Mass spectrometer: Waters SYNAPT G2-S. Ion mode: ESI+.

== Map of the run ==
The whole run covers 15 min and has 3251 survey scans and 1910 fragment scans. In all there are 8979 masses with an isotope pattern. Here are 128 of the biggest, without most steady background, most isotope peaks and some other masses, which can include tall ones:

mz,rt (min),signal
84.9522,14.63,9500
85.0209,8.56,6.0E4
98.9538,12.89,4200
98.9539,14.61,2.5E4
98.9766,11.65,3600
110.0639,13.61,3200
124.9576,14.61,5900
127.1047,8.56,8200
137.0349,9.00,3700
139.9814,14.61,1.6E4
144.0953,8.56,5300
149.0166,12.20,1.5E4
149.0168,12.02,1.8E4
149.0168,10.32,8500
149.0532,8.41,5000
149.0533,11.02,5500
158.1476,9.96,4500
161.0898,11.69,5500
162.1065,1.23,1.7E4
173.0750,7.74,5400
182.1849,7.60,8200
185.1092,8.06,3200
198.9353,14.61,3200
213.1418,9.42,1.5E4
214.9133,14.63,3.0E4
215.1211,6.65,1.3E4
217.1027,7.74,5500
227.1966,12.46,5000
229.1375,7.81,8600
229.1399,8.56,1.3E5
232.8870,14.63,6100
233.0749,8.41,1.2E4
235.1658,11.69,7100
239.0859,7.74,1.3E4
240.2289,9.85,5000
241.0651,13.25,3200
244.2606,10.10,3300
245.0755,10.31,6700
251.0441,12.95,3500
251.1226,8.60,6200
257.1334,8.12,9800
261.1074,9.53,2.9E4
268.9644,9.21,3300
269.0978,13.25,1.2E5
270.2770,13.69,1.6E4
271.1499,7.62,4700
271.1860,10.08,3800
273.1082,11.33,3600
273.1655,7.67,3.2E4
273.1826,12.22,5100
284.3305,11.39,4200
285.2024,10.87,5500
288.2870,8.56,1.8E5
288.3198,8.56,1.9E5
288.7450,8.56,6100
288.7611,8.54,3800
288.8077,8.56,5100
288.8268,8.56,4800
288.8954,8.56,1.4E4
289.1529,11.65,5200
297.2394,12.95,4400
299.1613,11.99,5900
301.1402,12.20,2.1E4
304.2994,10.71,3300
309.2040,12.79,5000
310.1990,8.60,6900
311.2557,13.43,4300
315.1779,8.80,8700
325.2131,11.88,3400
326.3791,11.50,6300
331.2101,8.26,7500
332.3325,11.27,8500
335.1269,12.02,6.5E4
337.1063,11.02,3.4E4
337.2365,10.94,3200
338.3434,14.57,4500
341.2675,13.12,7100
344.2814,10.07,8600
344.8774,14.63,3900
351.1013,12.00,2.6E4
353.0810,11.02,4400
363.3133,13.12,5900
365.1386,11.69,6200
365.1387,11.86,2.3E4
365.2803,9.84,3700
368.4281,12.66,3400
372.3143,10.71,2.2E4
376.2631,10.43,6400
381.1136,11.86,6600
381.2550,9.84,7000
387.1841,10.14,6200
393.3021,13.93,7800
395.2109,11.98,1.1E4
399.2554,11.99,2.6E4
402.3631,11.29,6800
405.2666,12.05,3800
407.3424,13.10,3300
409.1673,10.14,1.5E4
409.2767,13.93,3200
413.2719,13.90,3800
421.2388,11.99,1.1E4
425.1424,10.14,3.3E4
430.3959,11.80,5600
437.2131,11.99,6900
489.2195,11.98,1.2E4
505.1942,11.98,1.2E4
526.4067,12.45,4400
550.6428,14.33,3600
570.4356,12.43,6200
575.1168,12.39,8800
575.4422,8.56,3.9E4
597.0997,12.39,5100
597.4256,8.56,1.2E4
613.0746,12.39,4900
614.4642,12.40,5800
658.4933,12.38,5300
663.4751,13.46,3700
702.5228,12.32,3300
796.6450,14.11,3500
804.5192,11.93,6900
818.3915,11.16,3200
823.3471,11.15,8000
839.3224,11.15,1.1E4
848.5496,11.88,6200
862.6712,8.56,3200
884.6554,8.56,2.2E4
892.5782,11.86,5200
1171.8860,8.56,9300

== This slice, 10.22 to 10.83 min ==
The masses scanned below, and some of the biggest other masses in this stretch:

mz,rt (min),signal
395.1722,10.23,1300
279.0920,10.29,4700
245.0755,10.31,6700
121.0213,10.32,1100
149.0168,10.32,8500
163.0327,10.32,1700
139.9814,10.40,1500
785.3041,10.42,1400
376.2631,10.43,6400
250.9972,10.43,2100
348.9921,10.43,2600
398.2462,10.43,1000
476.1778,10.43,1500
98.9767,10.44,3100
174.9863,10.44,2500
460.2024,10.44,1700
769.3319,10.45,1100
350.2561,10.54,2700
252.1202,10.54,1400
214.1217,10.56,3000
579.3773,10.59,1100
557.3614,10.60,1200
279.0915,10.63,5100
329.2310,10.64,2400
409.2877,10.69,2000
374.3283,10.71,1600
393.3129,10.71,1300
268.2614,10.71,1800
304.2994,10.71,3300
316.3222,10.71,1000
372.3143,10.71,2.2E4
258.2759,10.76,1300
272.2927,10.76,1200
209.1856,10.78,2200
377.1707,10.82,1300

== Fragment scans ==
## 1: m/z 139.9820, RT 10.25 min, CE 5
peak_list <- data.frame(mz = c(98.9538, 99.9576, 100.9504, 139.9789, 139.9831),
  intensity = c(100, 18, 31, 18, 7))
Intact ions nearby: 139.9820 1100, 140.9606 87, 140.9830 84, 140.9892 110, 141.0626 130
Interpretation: Reads as inorganic or metal-containing ion. A better scan would help confirm this.

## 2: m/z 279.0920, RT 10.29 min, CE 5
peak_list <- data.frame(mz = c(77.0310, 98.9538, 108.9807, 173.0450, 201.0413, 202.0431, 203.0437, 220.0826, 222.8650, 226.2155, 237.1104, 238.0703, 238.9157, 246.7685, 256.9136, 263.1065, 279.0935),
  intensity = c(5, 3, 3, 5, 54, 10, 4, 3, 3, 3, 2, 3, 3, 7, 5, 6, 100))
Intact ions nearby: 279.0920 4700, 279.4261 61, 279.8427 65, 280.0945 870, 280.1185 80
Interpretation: [M+H]+ of C18H15OP, probably Triphenylphosphine oxide, O=P(c1ccccc1)(c1ccccc1)c1ccccc1.

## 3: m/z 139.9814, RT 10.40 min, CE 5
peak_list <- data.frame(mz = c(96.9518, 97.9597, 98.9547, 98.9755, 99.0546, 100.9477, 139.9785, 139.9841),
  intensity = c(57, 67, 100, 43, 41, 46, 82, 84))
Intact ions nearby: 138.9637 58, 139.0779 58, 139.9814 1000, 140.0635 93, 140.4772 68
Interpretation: Reads as inorganic or metal-containing ion. A better scan would help confirm this.

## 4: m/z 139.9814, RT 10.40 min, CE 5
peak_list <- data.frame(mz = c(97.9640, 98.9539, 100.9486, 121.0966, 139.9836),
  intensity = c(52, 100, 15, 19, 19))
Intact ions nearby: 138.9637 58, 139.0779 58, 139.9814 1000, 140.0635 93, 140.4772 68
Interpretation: Reads as inorganic or metal-containing ion. A better scan would help confirm this.

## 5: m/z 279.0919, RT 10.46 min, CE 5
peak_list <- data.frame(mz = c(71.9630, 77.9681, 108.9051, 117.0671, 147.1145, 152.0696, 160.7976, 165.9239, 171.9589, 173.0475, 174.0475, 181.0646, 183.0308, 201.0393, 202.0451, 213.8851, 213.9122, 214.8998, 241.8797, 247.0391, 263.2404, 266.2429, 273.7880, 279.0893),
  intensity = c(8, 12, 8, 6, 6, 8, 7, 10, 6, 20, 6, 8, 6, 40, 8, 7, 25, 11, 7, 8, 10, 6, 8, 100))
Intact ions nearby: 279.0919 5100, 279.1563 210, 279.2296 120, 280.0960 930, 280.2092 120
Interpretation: The ion is C18H16OP+. A better scan would help confirm this.

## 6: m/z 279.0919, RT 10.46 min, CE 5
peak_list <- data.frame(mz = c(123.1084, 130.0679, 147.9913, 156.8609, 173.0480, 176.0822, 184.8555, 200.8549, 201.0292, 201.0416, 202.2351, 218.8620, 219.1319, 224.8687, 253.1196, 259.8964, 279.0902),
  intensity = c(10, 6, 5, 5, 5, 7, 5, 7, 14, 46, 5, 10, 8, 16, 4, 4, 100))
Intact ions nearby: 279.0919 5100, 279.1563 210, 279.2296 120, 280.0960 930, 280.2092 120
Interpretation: The ion is C18H16OP+. A better scan would help confirm this.

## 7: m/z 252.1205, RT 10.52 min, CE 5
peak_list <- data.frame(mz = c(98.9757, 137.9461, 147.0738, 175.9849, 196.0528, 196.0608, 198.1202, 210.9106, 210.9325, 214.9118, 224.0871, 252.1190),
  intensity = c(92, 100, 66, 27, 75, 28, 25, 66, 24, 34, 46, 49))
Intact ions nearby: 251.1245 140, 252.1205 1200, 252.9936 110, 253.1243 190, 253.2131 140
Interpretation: Tentative composition C13H18NO4+. A better scan would help confirm this. Much of the strong signal is not assigned to this ion.

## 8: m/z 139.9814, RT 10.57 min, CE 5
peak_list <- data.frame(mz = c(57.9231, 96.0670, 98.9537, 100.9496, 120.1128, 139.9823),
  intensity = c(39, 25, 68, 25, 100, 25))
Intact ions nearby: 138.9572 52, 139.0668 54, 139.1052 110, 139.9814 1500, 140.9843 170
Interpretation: Reads as inorganic or metal-containing ion. A better scan would help confirm this.

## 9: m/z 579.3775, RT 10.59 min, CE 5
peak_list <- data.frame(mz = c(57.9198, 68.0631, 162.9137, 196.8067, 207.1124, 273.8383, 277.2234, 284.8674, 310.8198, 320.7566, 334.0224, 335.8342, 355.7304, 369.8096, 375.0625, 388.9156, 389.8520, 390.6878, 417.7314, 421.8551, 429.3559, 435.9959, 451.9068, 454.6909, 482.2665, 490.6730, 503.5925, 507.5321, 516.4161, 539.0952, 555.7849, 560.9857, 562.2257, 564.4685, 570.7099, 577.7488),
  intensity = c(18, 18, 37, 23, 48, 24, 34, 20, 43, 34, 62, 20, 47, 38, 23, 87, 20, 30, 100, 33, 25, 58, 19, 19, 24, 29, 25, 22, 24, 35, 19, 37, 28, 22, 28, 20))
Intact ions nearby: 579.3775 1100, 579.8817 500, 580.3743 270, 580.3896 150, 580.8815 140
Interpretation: Reads as multiply charged ion. Another ion of the same compound would help confirm this.

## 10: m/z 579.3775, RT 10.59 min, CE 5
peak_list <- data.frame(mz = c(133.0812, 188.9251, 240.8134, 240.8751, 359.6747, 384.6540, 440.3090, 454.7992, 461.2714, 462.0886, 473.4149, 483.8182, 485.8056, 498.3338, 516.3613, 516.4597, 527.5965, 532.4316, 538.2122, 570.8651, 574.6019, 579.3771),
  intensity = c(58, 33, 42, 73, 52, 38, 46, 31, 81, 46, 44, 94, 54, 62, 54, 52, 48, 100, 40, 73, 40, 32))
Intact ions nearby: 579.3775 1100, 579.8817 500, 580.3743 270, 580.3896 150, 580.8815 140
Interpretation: Reads as multiply charged ion. Another ion of the same compound would help confirm this.

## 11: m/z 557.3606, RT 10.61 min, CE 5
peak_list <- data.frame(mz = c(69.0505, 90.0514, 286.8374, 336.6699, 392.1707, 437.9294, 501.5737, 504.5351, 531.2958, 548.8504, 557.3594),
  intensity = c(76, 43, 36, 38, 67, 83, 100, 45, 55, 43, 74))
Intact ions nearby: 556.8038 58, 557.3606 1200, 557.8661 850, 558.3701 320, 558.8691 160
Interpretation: Reads as multiply charged ion. Another ion of the same compound would help confirm this.

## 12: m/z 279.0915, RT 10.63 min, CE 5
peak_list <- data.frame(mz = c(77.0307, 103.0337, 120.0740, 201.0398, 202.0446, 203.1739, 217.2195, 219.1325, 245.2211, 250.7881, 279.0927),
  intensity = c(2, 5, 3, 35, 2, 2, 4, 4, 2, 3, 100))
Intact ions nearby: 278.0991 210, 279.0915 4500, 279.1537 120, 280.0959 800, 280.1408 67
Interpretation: The ion is C18H16OP+. A better scan would help confirm this.

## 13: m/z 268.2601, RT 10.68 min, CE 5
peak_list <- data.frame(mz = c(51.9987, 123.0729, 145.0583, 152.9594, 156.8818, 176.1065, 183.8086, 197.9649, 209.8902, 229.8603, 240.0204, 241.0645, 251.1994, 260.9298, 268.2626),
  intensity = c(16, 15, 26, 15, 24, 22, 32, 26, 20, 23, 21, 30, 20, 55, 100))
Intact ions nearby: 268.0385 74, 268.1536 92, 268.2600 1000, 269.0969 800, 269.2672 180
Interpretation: Tentative composition C17H34NO+. A better scan would help confirm this. Much of the strong signal is not assigned to this ion.

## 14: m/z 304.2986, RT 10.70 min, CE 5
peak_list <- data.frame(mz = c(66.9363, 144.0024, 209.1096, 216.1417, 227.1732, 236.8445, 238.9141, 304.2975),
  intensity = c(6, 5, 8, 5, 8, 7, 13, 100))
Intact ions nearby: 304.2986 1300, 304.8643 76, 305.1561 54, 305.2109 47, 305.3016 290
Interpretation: The ion is C21H38N+. A better scan would help confirm this.

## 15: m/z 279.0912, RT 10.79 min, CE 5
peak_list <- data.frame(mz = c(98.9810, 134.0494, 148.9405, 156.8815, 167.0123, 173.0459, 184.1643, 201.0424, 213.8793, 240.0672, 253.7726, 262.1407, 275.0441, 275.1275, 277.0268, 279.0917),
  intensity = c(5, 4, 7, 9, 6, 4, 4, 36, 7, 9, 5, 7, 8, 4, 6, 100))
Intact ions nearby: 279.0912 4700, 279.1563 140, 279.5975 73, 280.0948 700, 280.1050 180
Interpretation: The ion is C18H16OP+. A better scan would help confirm this.

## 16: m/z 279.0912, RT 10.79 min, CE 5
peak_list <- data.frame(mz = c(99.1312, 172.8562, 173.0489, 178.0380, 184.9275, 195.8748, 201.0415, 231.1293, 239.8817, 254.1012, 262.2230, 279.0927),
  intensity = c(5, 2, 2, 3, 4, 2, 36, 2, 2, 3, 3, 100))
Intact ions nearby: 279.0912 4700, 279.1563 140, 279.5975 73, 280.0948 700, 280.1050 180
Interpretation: Tentatively Triphenylphosphine oxide, O=P(c1ccccc1)(c1ccccc1)c1ccccc1 (C18H15OP, [M+H]+).

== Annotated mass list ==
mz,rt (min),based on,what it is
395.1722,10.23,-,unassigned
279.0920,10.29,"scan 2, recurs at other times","likely Triphenylphosphine oxide, C18H15OP [M+H]+, usually a lab contaminant (perhaps background, or a peak's tail)"
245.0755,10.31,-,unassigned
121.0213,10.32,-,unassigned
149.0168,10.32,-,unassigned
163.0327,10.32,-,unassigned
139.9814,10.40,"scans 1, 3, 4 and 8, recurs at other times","probably an inorganic or metal-containing ion (perhaps background, or a peak's tail)"
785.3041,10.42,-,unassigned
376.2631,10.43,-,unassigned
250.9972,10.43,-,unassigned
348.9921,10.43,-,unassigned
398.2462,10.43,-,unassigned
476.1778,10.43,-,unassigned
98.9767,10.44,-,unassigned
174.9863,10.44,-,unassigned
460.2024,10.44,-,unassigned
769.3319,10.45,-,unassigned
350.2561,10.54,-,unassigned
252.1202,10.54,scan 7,tentatively C13H18NO4+ (the spectrum may be mixed)
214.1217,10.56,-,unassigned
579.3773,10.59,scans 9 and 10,"probably a multiply charged ion, in a PEG-type series, so probably a contaminant"
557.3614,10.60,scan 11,"probably a multiply charged ion, in a PEG-type series, so probably a contaminant"
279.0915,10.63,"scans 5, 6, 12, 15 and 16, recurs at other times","tentatively Triphenylphosphine oxide, C18H15OP [M+H]+, usually a lab contaminant (perhaps background, or a peak's tail)"
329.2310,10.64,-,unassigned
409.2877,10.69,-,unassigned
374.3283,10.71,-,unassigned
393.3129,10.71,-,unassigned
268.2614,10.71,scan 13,tentatively C17H34NO+ (the spectrum may be mixed)
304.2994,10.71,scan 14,probably C21H38N+
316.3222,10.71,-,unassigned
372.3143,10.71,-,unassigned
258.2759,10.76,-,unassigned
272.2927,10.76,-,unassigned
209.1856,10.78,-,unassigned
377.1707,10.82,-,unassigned